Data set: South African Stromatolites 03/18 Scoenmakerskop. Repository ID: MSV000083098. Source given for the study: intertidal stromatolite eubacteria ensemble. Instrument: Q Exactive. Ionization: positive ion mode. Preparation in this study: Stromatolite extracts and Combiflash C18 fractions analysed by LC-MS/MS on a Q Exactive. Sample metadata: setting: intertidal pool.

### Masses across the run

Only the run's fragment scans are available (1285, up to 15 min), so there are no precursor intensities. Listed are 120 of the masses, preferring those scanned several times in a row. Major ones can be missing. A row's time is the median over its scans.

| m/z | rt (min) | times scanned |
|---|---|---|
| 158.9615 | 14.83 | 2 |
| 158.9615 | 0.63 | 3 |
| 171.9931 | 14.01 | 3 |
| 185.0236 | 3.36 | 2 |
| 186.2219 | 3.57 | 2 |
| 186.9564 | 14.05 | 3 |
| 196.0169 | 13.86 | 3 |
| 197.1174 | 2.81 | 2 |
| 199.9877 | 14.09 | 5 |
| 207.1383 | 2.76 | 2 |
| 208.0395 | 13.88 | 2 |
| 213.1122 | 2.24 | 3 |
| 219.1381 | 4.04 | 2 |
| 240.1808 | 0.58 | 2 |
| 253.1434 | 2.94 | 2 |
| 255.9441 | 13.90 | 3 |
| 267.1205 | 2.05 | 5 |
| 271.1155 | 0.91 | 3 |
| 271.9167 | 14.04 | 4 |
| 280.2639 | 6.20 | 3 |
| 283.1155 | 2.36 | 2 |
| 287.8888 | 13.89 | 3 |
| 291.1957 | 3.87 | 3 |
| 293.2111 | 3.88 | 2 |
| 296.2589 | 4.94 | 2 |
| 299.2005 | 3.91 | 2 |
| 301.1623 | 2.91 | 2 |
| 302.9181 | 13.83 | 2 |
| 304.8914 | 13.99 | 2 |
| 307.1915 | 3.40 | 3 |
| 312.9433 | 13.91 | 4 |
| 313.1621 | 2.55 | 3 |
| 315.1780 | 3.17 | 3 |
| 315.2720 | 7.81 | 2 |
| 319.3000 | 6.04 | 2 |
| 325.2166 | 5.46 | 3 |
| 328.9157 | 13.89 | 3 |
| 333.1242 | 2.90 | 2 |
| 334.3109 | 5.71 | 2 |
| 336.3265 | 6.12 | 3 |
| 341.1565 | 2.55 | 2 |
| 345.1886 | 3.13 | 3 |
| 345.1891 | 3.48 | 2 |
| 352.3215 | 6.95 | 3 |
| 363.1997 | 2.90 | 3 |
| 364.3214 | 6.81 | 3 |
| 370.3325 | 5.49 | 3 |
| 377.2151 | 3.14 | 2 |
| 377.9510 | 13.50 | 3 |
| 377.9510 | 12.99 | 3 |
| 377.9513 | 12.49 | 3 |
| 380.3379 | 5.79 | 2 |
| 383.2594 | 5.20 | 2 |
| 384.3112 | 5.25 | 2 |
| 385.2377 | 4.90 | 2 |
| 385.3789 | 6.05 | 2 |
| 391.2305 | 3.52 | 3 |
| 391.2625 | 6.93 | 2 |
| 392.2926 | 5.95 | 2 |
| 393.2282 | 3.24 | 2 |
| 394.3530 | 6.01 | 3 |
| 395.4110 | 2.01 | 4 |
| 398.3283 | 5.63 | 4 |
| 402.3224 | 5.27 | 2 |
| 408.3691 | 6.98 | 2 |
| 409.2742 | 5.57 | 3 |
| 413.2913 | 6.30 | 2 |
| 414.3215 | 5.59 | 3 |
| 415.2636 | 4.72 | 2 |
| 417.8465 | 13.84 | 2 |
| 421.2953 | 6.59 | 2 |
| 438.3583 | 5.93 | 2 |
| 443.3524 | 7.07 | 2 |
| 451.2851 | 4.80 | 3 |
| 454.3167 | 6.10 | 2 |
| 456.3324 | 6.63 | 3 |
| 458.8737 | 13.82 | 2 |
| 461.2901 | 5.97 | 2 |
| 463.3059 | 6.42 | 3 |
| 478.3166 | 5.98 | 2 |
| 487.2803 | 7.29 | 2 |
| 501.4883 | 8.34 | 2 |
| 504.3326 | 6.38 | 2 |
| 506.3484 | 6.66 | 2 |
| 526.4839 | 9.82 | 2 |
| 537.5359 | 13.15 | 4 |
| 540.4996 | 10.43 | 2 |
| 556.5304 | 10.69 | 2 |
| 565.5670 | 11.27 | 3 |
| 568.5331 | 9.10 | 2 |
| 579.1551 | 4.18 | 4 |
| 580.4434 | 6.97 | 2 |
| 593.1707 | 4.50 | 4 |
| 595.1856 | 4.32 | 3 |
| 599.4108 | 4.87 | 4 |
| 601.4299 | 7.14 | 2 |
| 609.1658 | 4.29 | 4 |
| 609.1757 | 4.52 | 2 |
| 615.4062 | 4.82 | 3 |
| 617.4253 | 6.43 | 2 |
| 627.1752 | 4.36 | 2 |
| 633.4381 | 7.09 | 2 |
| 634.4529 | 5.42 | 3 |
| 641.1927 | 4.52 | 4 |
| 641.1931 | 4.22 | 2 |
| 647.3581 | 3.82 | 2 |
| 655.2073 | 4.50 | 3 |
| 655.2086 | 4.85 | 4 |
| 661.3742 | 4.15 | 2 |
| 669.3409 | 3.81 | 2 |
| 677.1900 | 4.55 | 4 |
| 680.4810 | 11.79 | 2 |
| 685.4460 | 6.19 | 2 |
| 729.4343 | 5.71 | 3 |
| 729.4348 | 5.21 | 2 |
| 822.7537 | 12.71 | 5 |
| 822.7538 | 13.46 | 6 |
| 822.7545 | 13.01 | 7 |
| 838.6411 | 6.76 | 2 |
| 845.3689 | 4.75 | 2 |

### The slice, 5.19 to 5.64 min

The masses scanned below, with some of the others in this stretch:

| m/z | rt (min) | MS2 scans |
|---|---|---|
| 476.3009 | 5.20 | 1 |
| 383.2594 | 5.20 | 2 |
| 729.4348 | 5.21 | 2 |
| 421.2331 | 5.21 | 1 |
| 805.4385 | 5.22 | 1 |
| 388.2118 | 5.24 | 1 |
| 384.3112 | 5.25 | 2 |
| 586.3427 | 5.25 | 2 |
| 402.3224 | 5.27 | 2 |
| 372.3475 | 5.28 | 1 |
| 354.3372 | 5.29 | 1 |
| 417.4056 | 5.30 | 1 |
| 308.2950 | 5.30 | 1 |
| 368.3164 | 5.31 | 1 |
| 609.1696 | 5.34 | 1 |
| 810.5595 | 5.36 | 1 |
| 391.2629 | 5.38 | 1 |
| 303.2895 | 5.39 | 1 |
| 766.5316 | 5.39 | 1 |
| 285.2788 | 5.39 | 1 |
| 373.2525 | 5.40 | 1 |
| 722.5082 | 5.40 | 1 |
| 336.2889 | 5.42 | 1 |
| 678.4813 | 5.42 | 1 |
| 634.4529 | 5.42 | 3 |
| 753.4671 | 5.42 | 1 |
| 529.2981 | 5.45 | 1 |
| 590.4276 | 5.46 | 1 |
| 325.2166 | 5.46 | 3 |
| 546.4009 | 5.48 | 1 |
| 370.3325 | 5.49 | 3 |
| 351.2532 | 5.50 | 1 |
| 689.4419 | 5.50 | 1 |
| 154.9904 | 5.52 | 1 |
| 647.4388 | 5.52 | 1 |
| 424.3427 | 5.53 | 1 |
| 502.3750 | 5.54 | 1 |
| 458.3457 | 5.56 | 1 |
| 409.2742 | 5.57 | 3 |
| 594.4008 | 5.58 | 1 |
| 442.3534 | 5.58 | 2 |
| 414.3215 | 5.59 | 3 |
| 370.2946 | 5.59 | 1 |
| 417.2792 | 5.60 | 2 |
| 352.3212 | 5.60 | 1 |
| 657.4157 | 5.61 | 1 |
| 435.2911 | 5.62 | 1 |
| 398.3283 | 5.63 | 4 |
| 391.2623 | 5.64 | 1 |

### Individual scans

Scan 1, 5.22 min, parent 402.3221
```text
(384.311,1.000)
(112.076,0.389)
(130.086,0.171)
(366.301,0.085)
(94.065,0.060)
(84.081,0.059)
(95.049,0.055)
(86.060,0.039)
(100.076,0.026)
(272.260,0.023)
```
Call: Ion C22H44NO5+, likely [M+H]+ of C22H43NO5; structure open.
Fragment ions: m/z 84.081 C5H10N+; m/z 94.065 C6H8N+; m/z 95.049 C6H7O+; m/z 112.076 C6H10NO+; m/z 130.086 C6H12NO2+; m/z 366.301 C22H40NO3+ (2 H2O lost); m/z 384.311 C22H42NO4+ (H2O lost)

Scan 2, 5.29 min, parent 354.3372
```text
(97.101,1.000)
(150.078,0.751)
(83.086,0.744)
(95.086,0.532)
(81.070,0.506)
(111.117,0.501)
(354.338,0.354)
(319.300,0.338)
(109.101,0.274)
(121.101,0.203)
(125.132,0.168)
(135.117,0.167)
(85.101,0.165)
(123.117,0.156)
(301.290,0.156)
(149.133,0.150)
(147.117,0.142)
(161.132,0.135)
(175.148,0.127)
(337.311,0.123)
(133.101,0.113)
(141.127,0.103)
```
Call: The ion is C22H44NO2+. This scan alone may not settle the call.
Fragment ions: m/z 81.070 C6H9+; m/z 83.086 C6H11+; m/z 85.101 C6H13+; m/z 95.086 C7H11+; m/z 97.101 C7H13+; m/z 109.101 C8H13+; m/z 111.117 C8H15+; m/z 121.101 C9H13+; m/z 123.117 C9H15+; m/z 125.132 C9H17+; m/z 133.101 C10H13+; m/z 135.117 C10H15+; m/z 141.127 C9H17O+; m/z 147.117 C11H15+; m/z 149.133 C11H17+; m/z 161.132 C12H17+; m/z 175.148 C13H19+; m/z 301.290 C22H37+ (2 H2O + NH3 lost); m/z 319.300 C22H39O+ (H2O + NH3 lost); m/z 337.311 C22H41O2+ (NH3 lost); m/z 354.338 C22H44NO2+ precursor

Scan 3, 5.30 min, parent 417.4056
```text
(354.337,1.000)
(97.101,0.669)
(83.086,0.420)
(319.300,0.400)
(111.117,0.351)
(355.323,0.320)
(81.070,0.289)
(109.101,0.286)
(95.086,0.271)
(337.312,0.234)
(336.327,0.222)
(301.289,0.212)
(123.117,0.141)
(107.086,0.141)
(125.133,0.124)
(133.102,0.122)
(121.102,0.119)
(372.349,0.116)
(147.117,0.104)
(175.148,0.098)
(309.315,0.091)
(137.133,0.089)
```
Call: Formula candidates: C24H53N2O3+, score 0.08. Low-mass fragments fit 147.117 C11H15+, 137.133 C10H17+, 133.102 C10H13+, 125.133 C9H17+, 123.117 C9H15+, 121.102 C9H13+, 111.117 C8H15+, 109.101 C8H13+, 107.086 C8H11+, 97.101 C7H13+, 95.086 C7H11+, 83.086 C6H11+, 81.070 C6H9+.

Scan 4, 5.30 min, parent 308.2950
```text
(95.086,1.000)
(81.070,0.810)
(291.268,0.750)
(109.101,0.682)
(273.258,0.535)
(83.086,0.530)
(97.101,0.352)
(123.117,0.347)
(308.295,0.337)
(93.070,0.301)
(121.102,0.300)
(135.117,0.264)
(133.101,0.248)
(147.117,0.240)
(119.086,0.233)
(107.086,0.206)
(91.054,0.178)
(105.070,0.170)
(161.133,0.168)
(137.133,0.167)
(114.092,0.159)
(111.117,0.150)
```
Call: Ion C20H38NO+, likely [M+H]+ of C20H37NO; structure open.
Fragment ions: m/z 81.070 C6H9+; m/z 83.086 C6H11+; m/z 91.054 C7H7+; m/z 93.070 C7H9+; m/z 95.086 C7H11+; m/z 97.101 C7H13+; m/z 105.070 C8H9+; m/z 107.086 C8H11+; m/z 109.101 C8H13+ (C12H25NO lost); m/z 111.117 C8H15+ (C12H23NO lost); m/z 114.092 C6H12NO+ (C14H26 lost); m/z 119.086 C9H11+; m/z 121.102 C9H13+ (C11H25NO lost); m/z 123.117 C9H15+ (C11H23NO lost); m/z 133.101 C10H13+; m/z 135.117 C10H15+ (C10H23NO lost); m/z 137.133 C10H17+ (C10H21NO lost); m/z 147.117 C11H15+; m/z 161.133 C12H17+; m/z 273.258 C20H33+ (H2O + NH3 lost); m/z 291.268 C20H35O+ (NH3 lost); m/z 308.295 C20H38NO+ precursor

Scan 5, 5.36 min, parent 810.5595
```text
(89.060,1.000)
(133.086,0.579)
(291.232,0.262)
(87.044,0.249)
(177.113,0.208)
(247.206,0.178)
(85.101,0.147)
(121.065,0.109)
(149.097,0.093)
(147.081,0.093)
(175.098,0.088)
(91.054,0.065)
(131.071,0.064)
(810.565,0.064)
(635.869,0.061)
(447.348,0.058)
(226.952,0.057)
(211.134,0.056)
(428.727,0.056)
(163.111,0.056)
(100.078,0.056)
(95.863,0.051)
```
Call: Tentatively CCCCCCCCCc1ccc(OCCOCCOCCOCCOCCOCCOCCOCCOCCOCCOCCOCCOCCO)cc1 or a related isomer (C41H76O14, [M+NH4]+).
Fragment ions: m/z 85.101 C6H13+; m/z 87.044 C4H7O2+; m/z 89.060 C4H9O2+; m/z 91.054 C7H7+; m/z 121.065 C8H9O+; m/z 131.071 C6H11O3+; m/z 133.086 C6H13O3+; m/z 147.081 C10H11O+; m/z 149.097 C10H13O+; m/z 163.111 C11H15O+; m/z 177.113 C8H17O4+; m/z 211.134 C12H19O3+; m/z 247.206 C17H27O+; m/z 291.232 C19H31O2+; m/z 810.565 C41H80NO14+ precursor
Candidates for C41H76O14 [M+NH4]+, with the chance of each: CCCCCCCCCc1ccc(OCCOCCOCCOCCOCCOCCOCCOCCOCCOCCOCCOCCOCCO)cc1: 0.23; CCCCCCC(C)(C)c1ccc(OCCOCCOCCOCCOCCOCCOCCOCCOCCOCCOCCOCCOCCO)cc1: 0.05; CCC(C)CCC(CC)c1ccc(OCCOCCOCCOCCOCCOCCOCCOCCOCCOCCOCCOCCOCCO)cc1: 0.05; CCCCCC(C)(CC)c1ccc(OCCOCCOCCOCCOCCOCCOCCOCCOCCOCCOCCOCCOCCO)cc1: 0.03; none of these: 0.64

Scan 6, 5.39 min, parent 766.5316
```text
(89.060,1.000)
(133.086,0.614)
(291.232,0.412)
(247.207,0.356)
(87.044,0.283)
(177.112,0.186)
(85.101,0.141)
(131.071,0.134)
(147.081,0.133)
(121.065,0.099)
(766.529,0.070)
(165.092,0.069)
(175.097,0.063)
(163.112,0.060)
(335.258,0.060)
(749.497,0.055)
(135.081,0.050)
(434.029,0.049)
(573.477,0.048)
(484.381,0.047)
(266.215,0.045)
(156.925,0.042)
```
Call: Tentatively CCCCCCCCCc1ccc(OCCOCCOCCOCCOCCOCCOCCOCCOCCOCCOCCOCCO)cc1 or a related isomer (C39H72O13, [M+NH4]+).
Fragment ions: m/z 85.101 C6H13+; m/z 87.044 C4H7O2+; m/z 89.060 C4H9O2+; m/z 121.065 C8H9O+; m/z 131.071 C6H11O3+; m/z 133.086 C6H13O3+; m/z 135.081 C9H11O+; m/z 147.081 C10H11O+; m/z 163.112 C11H15O+; m/z 165.092 C10H13O2+; m/z 175.097 C8H15O4+; m/z 177.112 C8H17O4+; m/z 247.207 C17H27O+; m/z 291.232 C19H31O2+; m/z 335.258 C21H35O3+; m/z 766.529 C39H76NO13+ precursor
Candidates for C39H72O13 [M+NH4]+, with the chance of each: CCCCCCCCCc1ccc(OCCOCCOCCOCCOCCOCCOCCOCCOCCOCCOCCOCCO)cc1: 0.33; CCCCCCC(C)(C)c1ccc(OCCOCCOCCOCCOCCOCCOCCOCCOCCOCCOCCOCCO)cc1: 0.04; none of these: 0.63

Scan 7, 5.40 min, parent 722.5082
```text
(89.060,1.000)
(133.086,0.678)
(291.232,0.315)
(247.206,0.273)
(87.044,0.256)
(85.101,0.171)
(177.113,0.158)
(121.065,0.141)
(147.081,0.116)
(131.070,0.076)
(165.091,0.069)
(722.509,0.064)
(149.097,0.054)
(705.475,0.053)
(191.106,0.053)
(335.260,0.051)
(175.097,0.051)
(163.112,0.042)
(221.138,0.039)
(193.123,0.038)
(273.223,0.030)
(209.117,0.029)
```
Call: Tentatively CCCCCCCCCc1ccc(OCCOCCOCCOCCOCCOCCOCCOCCOCCOCCOCCO)cc1 or a related isomer (C37H68O12, [M+NH4]+).
Fragment ions: m/z 85.101 C6H13+; m/z 87.044 C4H7O2+; m/z 89.060 C4H9O2+; m/z 121.065 C8H9O+; m/z 131.070 C6H11O3+; m/z 133.086 C6H13O3+; m/z 147.081 C10H11O+; m/z 149.097 C10H13O+; m/z 163.112 C11H15O+; m/z 165.091 C10H13O2+; m/z 175.097 C8H15O4+; m/z 177.113 C8H17O4+; m/z 191.106 C12H15O2+; m/z 247.206 C17H27O+; m/z 291.232 C19H31O2+; m/z 335.260 C21H35O3+; m/z 722.509 C37H72NO12+ precursor
Candidates for C37H68O12 [M+NH4]+, with the chance of each: CCCCCCCCCc1ccc(OCCOCCOCCOCCOCCOCCOCCOCCOCCOCCOCCO)cc1: 0.37; CCCCCCC(C)(C)c1ccc(OCCOCCOCCOCCOCCOCCOCCOCCOCCOCCOCCO)cc1: 0.11; CCC(C)CCC(CC)c1ccc(OCCOCCOCCOCCOCCOCCOCCOCCOCCOCCOCCO)cc1: 0.06; none of these: 0.46

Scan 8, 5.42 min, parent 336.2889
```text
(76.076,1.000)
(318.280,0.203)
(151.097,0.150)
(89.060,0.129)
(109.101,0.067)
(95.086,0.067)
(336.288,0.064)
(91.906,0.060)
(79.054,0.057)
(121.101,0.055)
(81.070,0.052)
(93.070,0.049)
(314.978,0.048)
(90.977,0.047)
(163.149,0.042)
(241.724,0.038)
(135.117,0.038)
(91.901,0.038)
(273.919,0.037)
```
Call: Best ion formula, uncertain: C21H38NO2+.
Fragment ions: m/z 76.076 C3H10NO+; m/z 79.054 C6H7+; m/z 81.070 C6H9+; m/z 93.070 C7H9+; m/z 95.086 C7H11+; m/z 109.101 C8H13+; m/z 121.101 C9H13+; m/z 163.149 C12H19+ (C9H19NO2 lost); m/z 318.280 C21H36NO+ (H2O lost); m/z 336.288 C21H38NO2+ precursor
Candidates for C21H37NO2 [M+H]+, with the chance of each: N-(3-hydroxypropyl)octadeca-9,12,15-trienamide, CCC=CCC=CCC=CCCCCCCCC(=O)NCCCO: 0.34; none of these: 0.66

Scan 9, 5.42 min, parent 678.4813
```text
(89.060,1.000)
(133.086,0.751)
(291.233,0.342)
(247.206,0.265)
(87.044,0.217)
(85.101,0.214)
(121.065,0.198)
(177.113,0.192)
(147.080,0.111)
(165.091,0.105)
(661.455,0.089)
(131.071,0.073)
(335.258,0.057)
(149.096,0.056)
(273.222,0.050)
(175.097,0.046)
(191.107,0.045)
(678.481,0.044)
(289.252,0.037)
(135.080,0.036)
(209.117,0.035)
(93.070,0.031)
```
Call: Tentatively CCCCCCCCCc1ccc(OCCOCCOCCOCCOCCOCCOCCOCCOCCOCCO)cc1 or a related isomer (C35H64O11, [M+NH4]+). Likely class: Phenol ethers.
Fragment ions: m/z 85.101 C6H13+; m/z 87.044 C4H7O2+; m/z 89.060 C4H9O2+; m/z 121.065 C8H9O+; m/z 131.071 C6H11O3+; m/z 133.086 C6H13O3+; m/z 147.080 C10H11O+; m/z 149.096 C10H13O+; m/z 165.091 C10H13O2+; m/z 175.097 C8H15O4+; m/z 177.113 C8H17O4+; m/z 191.107 C12H15O2+; m/z 247.206 C17H27O+; m/z 273.222 C19H29O+; m/z 291.233 C19H31O2+; m/z 335.258 C21H35O3+; m/z 661.455 C35H65O11+ (NH3 lost); m/z 678.481 C35H68NO11+ precursor
Candidates for C35H64O11 [M+NH4]+, with the chance of each: CCCCCCCCCc1ccc(OCCOCCOCCOCCOCCOCCOCCOCCOCCOCCO)cc1: 0.18; CCCCCCC(C)(C)c1ccc(OCCOCCOCCOCCOCCOCCOCCOCCOCCOCCO)cc1: 0.14; CC(C)CC(C)CC(C)c1ccc(OCCOCCOCCOCCOCCOCCOCCOCCOCCOCCO)cc1: 0.06; none of these: 0.62

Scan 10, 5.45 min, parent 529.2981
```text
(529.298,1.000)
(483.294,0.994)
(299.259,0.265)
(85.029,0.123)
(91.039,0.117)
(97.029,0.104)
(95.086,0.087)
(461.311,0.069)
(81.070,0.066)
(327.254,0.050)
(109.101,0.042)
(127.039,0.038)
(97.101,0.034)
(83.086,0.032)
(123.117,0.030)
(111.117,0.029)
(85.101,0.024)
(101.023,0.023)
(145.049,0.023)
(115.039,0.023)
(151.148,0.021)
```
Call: Formula candidates: C22H45N2O12+, score 0.58; C25H46NaO10+, score 0.13. Assuming C22H45N2O12+: assigned product ions: 483.294 C21H43N2O10+, 327.254 C19H35O4+, 299.259 C18H35O3+, 109.101 C8H13+, 97.029 C5H5O2+, 95.086 C7H11+, 91.039 C3H7O3+, 85.029 C4H5O2+, 81.070 C6H9+. Losses from the precursor: CH2O2 to 483.294.

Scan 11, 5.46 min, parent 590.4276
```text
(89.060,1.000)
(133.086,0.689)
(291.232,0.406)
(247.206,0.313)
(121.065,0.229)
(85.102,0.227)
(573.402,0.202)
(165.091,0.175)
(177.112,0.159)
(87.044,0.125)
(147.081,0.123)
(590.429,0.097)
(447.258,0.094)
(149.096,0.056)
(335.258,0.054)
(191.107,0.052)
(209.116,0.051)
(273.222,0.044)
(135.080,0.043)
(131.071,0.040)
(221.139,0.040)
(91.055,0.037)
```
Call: Tentatively CCCCCCCCCc1ccc(OCCOCCOCCOCCOCCOCCOCCOCCO)cc1 or a related isomer (C31H56O9, [M+NH4]+). Likely class: Phenol ethers.
Fragment ions: m/z 85.102 C6H13+; m/z 87.044 C4H7O2+; m/z 121.065 C8H9O+; m/z 131.071 C6H11O3+; m/z 135.080 C9H11O+; m/z 147.081 C10H11O+; m/z 149.096 C10H13O+; m/z 165.091 C10H13O2+; m/z 191.107 C12H15O2+; m/z 247.206 C17H27O+; m/z 273.222 C19H29O+; m/z 291.232 C19H31O2+; m/z 447.258 C22H39O9+ (C9H21N lost); m/z 573.402 C31H57O9+ (NH3 lost); m/z 590.429 C31H60NO9+ precursor
Candidates for C31H56O9 [M+NH4]+, with the chance of each: CCCCCCCCCc1ccc(OCCOCCOCCOCCOCCOCCOCCOCCO)cc1: 0.30; CCCCCCC(C)(C)c1ccc(OCCOCCOCCOCCOCCOCCOCCOCCO)cc1: 0.20; none of these: 0.50

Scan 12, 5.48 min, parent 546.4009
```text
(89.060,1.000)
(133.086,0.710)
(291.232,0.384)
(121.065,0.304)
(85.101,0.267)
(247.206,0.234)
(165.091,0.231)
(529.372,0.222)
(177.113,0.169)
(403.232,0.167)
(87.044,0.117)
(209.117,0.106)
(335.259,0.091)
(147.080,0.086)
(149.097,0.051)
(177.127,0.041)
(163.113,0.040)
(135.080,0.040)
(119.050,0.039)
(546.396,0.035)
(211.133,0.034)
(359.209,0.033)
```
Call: Tentatively CCCCCCCCCc1ccc(OCCOCCOCCOCCOCCOCCOCCO)cc1 or a related isomer (C29H52O8, [M+NH4]+). Likely class: Benzene and substituted derivatives.
Fragment ions: m/z 85.101 C6H13+; m/z 87.044 C4H7O2+; m/z 121.065 C8H9O+; m/z 135.080 C9H11O+; m/z 147.080 C10H11O+; m/z 149.097 C10H13O+; m/z 163.113 C11H15O+; m/z 165.091 C10H13O2+; m/z 209.117 C12H17O3+; m/z 247.206 C17H27O+; m/z 291.232 C19H31O2+; m/z 403.232 C20H35O8+ (C9H21N lost); m/z 529.372 C29H53O8+ (NH3 lost); m/z 546.396 C29H56NO8+ precursor
Candidates for C29H52O8 [M+NH4]+, with the chance of each: CCCCCCCCCc1ccc(OCCOCCOCCOCCOCCOCCOCCO)cc1: 0.22; CCCCCCC(C)(C)c1ccc(OCCOCCOCCOCCOCCOCCOCCO)cc1: 0.18; none of these: 0.60

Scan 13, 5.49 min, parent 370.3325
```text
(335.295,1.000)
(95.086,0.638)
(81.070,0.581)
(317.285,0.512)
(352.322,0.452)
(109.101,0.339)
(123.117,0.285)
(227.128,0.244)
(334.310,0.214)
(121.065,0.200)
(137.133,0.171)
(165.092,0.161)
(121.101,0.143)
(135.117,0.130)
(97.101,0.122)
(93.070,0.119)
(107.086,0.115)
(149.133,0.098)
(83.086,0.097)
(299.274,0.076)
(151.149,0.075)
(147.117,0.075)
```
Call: The ion is C22H44NO3+.
Fragment ions: m/z 81.070 C6H9+; m/z 83.086 C6H11+; m/z 93.070 C7H9+; m/z 95.086 C7H11+; m/z 97.101 C7H13+; m/z 107.086 C8H11+; m/z 109.101 C8H13+; m/z 121.065 C8H9O+; m/z 121.101 C9H13+; m/z 123.117 C9H15+; m/z 135.117 C10H15+; m/z 137.133 C10H17+; m/z 147.117 C11H15+; m/z 149.133 C11H17+; m/z 151.149 C11H19+; m/z 165.092 C10H13O2+; m/z 299.274 C22H35+; m/z 317.285 C22H37O+ (2 H2O + NH3 lost); m/z 334.310 C22H40NO+ (2 H2O lost); m/z 335.295 C22H39O2+ (H2O + NH3 lost); m/z 352.322 C22H42NO2+ (H2O lost)

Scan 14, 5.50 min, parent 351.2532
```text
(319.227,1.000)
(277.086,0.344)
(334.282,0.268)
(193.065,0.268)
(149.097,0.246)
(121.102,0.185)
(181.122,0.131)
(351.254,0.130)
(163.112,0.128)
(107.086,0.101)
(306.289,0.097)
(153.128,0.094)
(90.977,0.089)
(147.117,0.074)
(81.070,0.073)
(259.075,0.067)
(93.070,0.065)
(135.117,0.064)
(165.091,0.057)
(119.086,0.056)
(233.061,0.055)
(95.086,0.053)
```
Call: The ion is C21H35O4+.
Fragment ions: m/z 81.070 C6H9+; m/z 93.070 C7H9+; m/z 95.086 C7H11+; m/z 107.086 C8H11+; m/z 119.086 C9H11+; m/z 121.102 C9H13+; m/z 135.117 C10H15+; m/z 147.117 C11H15+; m/z 149.097 C10H13O+; m/z 153.128 C10H17O+ (C11H18O3 lost); m/z 163.112 C11H15O+ (C10H20O3 lost); m/z 165.091 C10H13O2+ (C11H22O2 lost); m/z 181.122 C11H17O2+ (C10H18O2 lost); m/z 319.227 C20H31O3+ (CH4O lost); m/z 351.254 C21H35O4+ precursor

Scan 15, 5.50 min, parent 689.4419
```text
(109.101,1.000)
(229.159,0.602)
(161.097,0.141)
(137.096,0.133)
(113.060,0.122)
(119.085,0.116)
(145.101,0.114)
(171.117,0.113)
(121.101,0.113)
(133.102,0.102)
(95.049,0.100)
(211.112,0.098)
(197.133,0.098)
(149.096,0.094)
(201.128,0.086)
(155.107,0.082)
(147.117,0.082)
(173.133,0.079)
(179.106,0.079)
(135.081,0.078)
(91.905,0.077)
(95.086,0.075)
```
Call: Ion C43H61O7+, likely [M+H]+ of C43H60O7; structure open. Likely class: Prenol lipids.
Fragment ions: m/z 95.049 C6H7O+; m/z 95.086 C7H11+; m/z 109.101 C8H13+; m/z 113.060 C6H9O2+; m/z 119.085 C9H11+; m/z 121.101 C9H13+; m/z 133.102 C10H13+; m/z 135.081 C9H11O+; m/z 137.096 C9H13O+; m/z 145.101 C11H13+; m/z 147.117 C11H15+; m/z 149.096 C10H13O+; m/z 155.107 C9H15O2+; m/z 161.097 C11H13O+; m/z 171.117 C13H15+; m/z 173.133 C13H17+; m/z 179.106 C11H15O2+; m/z 197.133 C15H17+; m/z 201.128 C14H17O+; m/z 211.112 C15H15O+; m/z 229.159 C16H21O+

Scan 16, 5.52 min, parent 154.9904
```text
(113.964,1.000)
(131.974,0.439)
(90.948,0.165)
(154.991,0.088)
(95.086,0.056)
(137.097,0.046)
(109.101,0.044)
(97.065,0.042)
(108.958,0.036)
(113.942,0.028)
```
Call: Likely iron adduct ion: FeC4H7N2O+.

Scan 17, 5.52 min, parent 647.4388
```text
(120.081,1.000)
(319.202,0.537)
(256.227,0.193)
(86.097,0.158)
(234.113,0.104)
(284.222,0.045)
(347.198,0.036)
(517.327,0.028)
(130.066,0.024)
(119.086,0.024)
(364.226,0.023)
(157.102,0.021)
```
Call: Formula candidates: C35H59N4O7+, score 0.16. Low-mass fragments fit 120.081 C8H10N+, 86.097 C5H12N+.

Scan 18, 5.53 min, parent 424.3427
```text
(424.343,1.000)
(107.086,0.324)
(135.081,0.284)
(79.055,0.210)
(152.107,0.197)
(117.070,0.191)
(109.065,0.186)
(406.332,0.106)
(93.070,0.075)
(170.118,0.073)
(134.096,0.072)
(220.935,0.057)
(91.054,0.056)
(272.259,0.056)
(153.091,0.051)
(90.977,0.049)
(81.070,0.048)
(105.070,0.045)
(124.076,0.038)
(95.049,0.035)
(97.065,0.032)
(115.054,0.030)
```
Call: Best ion formula, uncertain: C25H46NO4+.
Fragment ions: m/z 79.055 C6H7+; m/z 81.070 C6H9+; m/z 91.054 C7H7+; m/z 93.070 C7H9+; m/z 95.049 C6H7O+; m/z 97.065 C6H9O+; m/z 105.070 C8H9+; m/z 107.086 C8H11+; m/z 109.065 C7H9O+; m/z 115.054 C9H7+; m/z 117.070 C9H9+; m/z 124.076 C7H10NO+; m/z 134.096 C9H12N+; m/z 135.081 C9H11O+; m/z 152.107 C9H14NO+; m/z 153.091 C9H13O2+; m/z 170.118 C9H16NO2+; m/z 272.259 C16H34NO2+ (C9H12O2 lost); m/z 406.332 C25H44NO3+ (H2O lost); m/z 424.343 C25H46NO4+ precursor

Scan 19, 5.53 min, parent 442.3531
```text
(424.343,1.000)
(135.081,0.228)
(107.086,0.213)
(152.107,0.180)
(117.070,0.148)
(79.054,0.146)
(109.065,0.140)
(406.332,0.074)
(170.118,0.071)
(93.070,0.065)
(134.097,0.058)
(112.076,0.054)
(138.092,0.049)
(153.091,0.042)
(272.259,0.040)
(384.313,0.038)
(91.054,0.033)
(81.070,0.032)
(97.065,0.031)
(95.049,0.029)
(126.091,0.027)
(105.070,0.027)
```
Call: The ion is C25H48NO5+.
Fragment ions: m/z 79.054 C6H7+; m/z 93.070 C7H9+; m/z 107.086 C8H11+; m/z 109.065 C7H9O+; m/z 112.076 C6H10NO+; m/z 117.070 C9H9+; m/z 134.097 C9H12N+; m/z 135.081 C9H11O+; m/z 138.092 C8H12NO+; m/z 152.107 C9H14NO+; m/z 153.091 C9H13O2+; m/z 170.118 C9H16NO2+; m/z 406.332 C25H44NO3+ (2 H2O lost); m/z 424.343 C25H46NO4+ (H2O lost)

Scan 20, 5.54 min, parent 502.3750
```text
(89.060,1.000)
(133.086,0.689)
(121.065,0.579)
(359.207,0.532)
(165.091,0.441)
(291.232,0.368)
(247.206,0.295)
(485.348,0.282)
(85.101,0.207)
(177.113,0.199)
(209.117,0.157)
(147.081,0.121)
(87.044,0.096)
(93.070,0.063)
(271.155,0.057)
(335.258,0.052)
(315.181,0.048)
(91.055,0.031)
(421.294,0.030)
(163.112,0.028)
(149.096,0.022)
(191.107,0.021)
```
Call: Ion C27H52NO7+, likely [M+NH4]+ of C27H48O7; structure open. Likely class: Benzene and substituted derivatives.
Fragment ions: m/z 85.101 C6H13+; m/z 87.044 C4H7O2+; m/z 93.070 C7H9+; m/z 121.065 C8H9O+; m/z 147.081 C10H11O+; m/z 165.091 C10H13O2+; m/z 209.117 C12H17O3+; m/z 247.206 C17H27O+; m/z 271.155 C14H23O5+; m/z 315.181 C16H27O6+ (C11H25NO lost); m/z 359.207 C18H31O7+ (C9H21N lost); m/z 485.348 C27H49O7+ (NH3 lost)
Candidates for C27H48O7 [M+NH4]+, with the chance of each: CCCCCCC(C)(C)c1ccc(OCCOCCOCCOCCOCCOCCO)cc1: 0.21; CCCCCCCCCc1ccc(OCCOCCOCCOCCOCCOCCO)cc1: 0.14; none of these: 0.65

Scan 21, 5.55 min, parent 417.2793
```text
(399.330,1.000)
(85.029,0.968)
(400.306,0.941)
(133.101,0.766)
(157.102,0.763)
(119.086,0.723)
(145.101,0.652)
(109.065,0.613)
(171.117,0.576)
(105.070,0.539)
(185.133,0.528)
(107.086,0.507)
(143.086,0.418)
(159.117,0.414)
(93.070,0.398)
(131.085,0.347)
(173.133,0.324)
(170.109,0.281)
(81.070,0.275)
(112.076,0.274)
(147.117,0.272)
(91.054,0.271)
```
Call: Best ion formula, uncertain: C29H37O2+. Another ion of the same compound would help confirm this.
Fragment ions: m/z 81.070 C6H9+; m/z 85.029 C4H5O2+; m/z 91.054 C7H7+; m/z 93.070 C7H9+; m/z 105.070 C8H9+; m/z 107.086 C8H11+; m/z 109.065 C7H9O+; m/z 119.086 C9H11+; m/z 131.085 C10H11+; m/z 133.101 C10H13+; m/z 143.086 C11H11+; m/z 145.101 C11H13+; m/z 147.117 C11H15+; m/z 157.102 C12H13+; m/z 159.117 C12H15+; m/z 170.109 C13H14+•; m/z 171.117 C13H15+; m/z 173.133 C13H17+; m/z 185.133 C14H17+

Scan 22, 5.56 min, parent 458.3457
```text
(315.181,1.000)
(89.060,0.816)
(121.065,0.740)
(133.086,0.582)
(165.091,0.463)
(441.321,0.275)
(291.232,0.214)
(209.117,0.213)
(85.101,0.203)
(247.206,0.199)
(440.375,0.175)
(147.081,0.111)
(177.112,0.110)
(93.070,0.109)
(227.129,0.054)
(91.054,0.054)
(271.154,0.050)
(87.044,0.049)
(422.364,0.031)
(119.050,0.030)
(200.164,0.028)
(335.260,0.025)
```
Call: Ion C25H48NO6+, likely [M+NH4]+ of C25H44O6; structure open.
Fragment ions: m/z 85.101 C6H13+; m/z 87.044 C4H7O2+; m/z 91.054 C7H7+; m/z 93.070 C7H9+; m/z 121.065 C8H9O+; m/z 147.081 C10H11O+; m/z 165.091 C10H13O2+; m/z 209.117 C12H17O3+; m/z 227.129 C12H19O4+; m/z 247.206 C17H27O+; m/z 271.154 C14H23O5+ (C11H25NO lost); m/z 315.181 C16H27O6+ (C9H21N lost); m/z 441.321 C25H45O6+ (NH3 lost)
Candidates for C25H44O6 [M+NH4]+, with the chance of each: CCCCCCC(C)(C)c1ccc(OCCOCCOCCOCCOCCO)cc1: 0.28; CCCCCCCCCc1ccc(OCCOCCOCCOCCOCCO)cc1: 0.14; none of these: 0.58

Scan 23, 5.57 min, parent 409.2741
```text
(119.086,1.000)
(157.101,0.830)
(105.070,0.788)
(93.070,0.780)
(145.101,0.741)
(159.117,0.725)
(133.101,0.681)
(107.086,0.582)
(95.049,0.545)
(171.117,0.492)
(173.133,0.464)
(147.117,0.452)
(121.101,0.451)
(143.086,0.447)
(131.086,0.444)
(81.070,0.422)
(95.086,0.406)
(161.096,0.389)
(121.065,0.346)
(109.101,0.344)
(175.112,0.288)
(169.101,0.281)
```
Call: Ion C27H37O3+, likely [M+H]+ of C27H36O3; structure open.
Fragment ions: m/z 81.070 C6H9+; m/z 93.070 C7H9+; m/z 95.049 C6H7O+; m/z 95.086 C7H11+; m/z 105.070 C8H9+; m/z 107.086 C8H11+; m/z 109.101 C8H13+; m/z 119.086 C9H11+; m/z 121.065 C8H9O+; m/z 121.101 C9H13+; m/z 131.086 C10H11+; m/z 133.101 C10H13+; m/z 143.086 C11H11+; m/z 145.101 C11H13+; m/z 147.117 C11H15+; m/z 157.101 C12H13+; m/z 159.117 C12H15+; m/z 161.096 C11H13O+; m/z 169.101 C13H13+; m/z 171.117 C13H15+; m/z 173.133 C13H17+; m/z 175.112 C12H15O+
Candidates for C27H36O3 [M+H]+, with the chance of each: Apo-10'-violaxanthal, CC(C=CC=O)=CC=CC=C(C)C=CC=C(C)C=CC12OC1(C)CC(O)CC2(C)C: 0.16; CC(C=CC=O)=CC=CC=C(C)C=CC=C(C)C1C=C2C(C)(C)CC(O)CC2(C)O1 (in silico): 0.07; none of these: 0.77

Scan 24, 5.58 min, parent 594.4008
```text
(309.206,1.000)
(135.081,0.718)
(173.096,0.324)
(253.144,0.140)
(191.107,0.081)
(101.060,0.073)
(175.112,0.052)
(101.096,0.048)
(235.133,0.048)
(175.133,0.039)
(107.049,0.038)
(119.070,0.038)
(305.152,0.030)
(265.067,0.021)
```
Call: Ion C33H56NO8+, likely [M+NH4]+ of C33H52O8; structure open. Likely class: Benzene and substituted derivatives.
Fragment ions: m/z 101.060 C5H9O2+; m/z 101.096 C6H13O+; m/z 135.081 C9H11O+; m/z 173.096 C12H13O+; m/z 175.112 C12H15O+; m/z 191.107 C12H15O2+; m/z 235.133 C14H19O3+; m/z 253.144 C14H21O4+; m/z 309.206 C18H29O4+
Candidates for C33H52O8 [M+NH4]+, with the chance of each: CCCCOCCOCC(O)COc1ccc(C(C)(C)c2ccc(OCC(O)COCCOCCCC)cc2)cc1 (in silico): 0.21; none of these: 0.79

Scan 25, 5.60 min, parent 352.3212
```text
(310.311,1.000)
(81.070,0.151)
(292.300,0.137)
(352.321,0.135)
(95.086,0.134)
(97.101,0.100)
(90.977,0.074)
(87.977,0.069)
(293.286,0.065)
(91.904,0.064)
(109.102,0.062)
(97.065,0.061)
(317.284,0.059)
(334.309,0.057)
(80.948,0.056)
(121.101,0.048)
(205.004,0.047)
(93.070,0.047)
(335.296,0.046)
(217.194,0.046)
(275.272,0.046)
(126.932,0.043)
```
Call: The ion is C22H42NO2+.
Fragment ions: m/z 81.070 C6H9+; m/z 93.070 C7H9+; m/z 95.086 C7H11+; m/z 97.065 C6H9O+; m/z 97.101 C7H13+; m/z 109.102 C8H13+; m/z 121.101 C9H13+; m/z 292.300 C20H38N+ (C2H4O2 lost); m/z 310.311 C20H40NO+ (C2H2O lost); m/z 317.284 C22H37O+ (H2O + NH3 lost); m/z 334.309 C22H40NO+ (H2O lost); m/z 335.296 C22H39O2+ (NH3 lost); m/z 352.321 C22H42NO2+ precursor

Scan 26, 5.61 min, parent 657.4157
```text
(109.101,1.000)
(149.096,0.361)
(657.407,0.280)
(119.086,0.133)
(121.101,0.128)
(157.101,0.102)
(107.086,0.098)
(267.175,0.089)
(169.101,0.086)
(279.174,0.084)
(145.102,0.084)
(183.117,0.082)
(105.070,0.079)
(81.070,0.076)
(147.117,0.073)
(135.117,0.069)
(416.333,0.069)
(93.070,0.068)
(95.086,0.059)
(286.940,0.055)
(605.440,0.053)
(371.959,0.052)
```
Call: Best ion formula, uncertain: C42H57O6+.
Fragment ions: m/z 81.070 C6H9+; m/z 93.070 C7H9+; m/z 95.086 C7H11+; m/z 105.070 C8H9+; m/z 107.086 C8H11+; m/z 109.101 C8H13+; m/z 119.086 C9H11+; m/z 121.101 C9H13+; m/z 135.117 C10H15+; m/z 145.102 C11H13+; m/z 147.117 C11H15+; m/z 149.096 C10H13O+; m/z 157.101 C12H13+; m/z 169.101 C13H13+; m/z 183.117 C14H15+; m/z 267.175 C19H23O+; m/z 279.174 C20H23O+
Candidates for C42H58O7 [M+H-H2O]+, with the chance of each: CC(=O)OC1CC(C)(C)C(=C=CC(=CC=CC(C)=CC=CC=C(C)C=CC=C(C)C(=O)CC23OC2(C)CC(O)CC3(C)C)CO)C(C)(O)C1: 0.24; none of these: 0.76

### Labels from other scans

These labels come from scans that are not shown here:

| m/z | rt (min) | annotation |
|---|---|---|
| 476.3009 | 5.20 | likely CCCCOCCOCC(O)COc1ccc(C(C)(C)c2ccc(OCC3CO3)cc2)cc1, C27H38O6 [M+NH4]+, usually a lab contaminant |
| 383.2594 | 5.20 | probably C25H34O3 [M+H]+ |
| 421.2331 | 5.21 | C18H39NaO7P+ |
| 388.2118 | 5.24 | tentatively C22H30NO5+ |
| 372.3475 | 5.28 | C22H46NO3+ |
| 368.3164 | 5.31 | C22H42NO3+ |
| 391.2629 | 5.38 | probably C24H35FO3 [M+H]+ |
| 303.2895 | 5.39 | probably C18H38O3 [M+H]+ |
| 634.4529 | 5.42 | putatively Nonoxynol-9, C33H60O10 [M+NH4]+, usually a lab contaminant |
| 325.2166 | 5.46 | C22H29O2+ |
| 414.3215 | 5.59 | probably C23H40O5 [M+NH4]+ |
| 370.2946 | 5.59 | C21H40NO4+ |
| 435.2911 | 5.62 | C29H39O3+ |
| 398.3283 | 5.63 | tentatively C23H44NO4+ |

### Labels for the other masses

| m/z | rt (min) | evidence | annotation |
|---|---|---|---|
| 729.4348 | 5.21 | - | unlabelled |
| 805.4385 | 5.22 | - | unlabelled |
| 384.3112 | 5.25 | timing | probably [M+H-H2O]+ of the molecule that gives 402.3224 (C22H43NO5) |
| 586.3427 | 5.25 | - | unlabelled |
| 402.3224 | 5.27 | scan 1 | probably C22H43NO5 [M+H]+ |
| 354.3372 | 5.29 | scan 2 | probably C22H44NO2+ |
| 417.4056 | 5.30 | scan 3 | unlabelled |
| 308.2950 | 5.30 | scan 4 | probably C20H37NO [M+H]+ |
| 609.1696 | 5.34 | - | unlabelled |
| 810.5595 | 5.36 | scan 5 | tentatively CCCCCCCCCc1ccc(OCCOCCOCCOCCOCCOCCOCCOCCOCCOCCOCCOCCOCCO)cc1 or an isomer, C41H76O14 [M+NH4]+, usually a lab contaminant |
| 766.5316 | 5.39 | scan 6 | tentatively CCCCCCCCCc1ccc(OCCOCCOCCOCCOCCOCCOCCOCCOCCOCCOCCOCCO)cc1 or an isomer, C39H72O13 [M+NH4]+, usually a lab contaminant |
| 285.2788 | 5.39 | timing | probably [M+H-H2O]+ of the molecule that gives 303.2895 (C18H38O3) |
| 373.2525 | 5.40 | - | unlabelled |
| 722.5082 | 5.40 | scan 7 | tentatively CCCCCCCCCc1ccc(OCCOCCOCCOCCOCCOCCOCCOCCOCCOCCOCCO)cc1 or an isomer, C37H68O12 [M+NH4]+, usually a lab contaminant |
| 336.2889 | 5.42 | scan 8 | tentatively C21H38NO2+ |
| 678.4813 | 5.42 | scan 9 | tentatively CCCCCCCCCc1ccc(OCCOCCOCCOCCOCCOCCOCCOCCOCCOCCO)cc1 or an isomer, C35H64O11 [M+NH4]+, usually a lab contaminant |
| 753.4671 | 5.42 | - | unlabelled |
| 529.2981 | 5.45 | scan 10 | unlabelled |
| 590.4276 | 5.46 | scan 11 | tentatively CCCCCCCCCc1ccc(OCCOCCOCCOCCOCCOCCOCCOCCO)cc1 or an isomer, C31H56O9 [M+NH4]+, usually a lab contaminant |
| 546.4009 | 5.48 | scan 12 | tentatively CCCCCCCCCc1ccc(OCCOCCOCCOCCOCCOCCOCCO)cc1 or an isomer, C29H52O8 [M+NH4]+, usually a lab contaminant |
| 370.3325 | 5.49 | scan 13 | C22H44NO3+ |
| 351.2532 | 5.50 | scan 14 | C21H35O4+ |
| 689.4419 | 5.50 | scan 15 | probably C43H60O7 [M+H]+ |
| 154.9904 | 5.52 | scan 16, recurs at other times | probably an iron adduct ion (perhaps background, or a peak's tail) |
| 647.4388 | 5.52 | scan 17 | unlabelled |
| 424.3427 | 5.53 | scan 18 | tentatively C25H46NO4+ |
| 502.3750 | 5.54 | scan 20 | probably C27H48O7 [M+NH4]+, in a PEG-type series, so probably a contaminant |
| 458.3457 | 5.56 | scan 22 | probably C25H44O6 [M+NH4]+ |
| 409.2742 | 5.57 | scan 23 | probably C27H36O3 [M+H]+ |
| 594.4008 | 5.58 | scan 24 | probably C33H52O8 [M+NH4]+ |
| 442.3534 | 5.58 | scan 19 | C25H48NO5+ |
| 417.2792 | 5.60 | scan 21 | tentatively C29H37O2+ |
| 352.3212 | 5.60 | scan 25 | C22H42NO2+ |
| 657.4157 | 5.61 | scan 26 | tentatively C42H57O6+ |
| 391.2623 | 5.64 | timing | probably [M+H-H2O]+ of the molecule that gives 409.2742 (C27H36O3) |

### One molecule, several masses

- At 5.27 min, 2 masses probably come from one molecule, C22H43NO5: 402.3224 [M+H]+ and 384.3112 [M+H-H2O]+.
- At 5.39 min, 2 masses probably come from one molecule, C18H38O3: 303.2895 [M+H]+ and 285.2788 [M+H-H2O]+.
- At 5.57 min, 2 masses probably come from one molecule, C27H36O3: 409.2742 [M+H]+ and 391.2623 [M+H-H2O]+.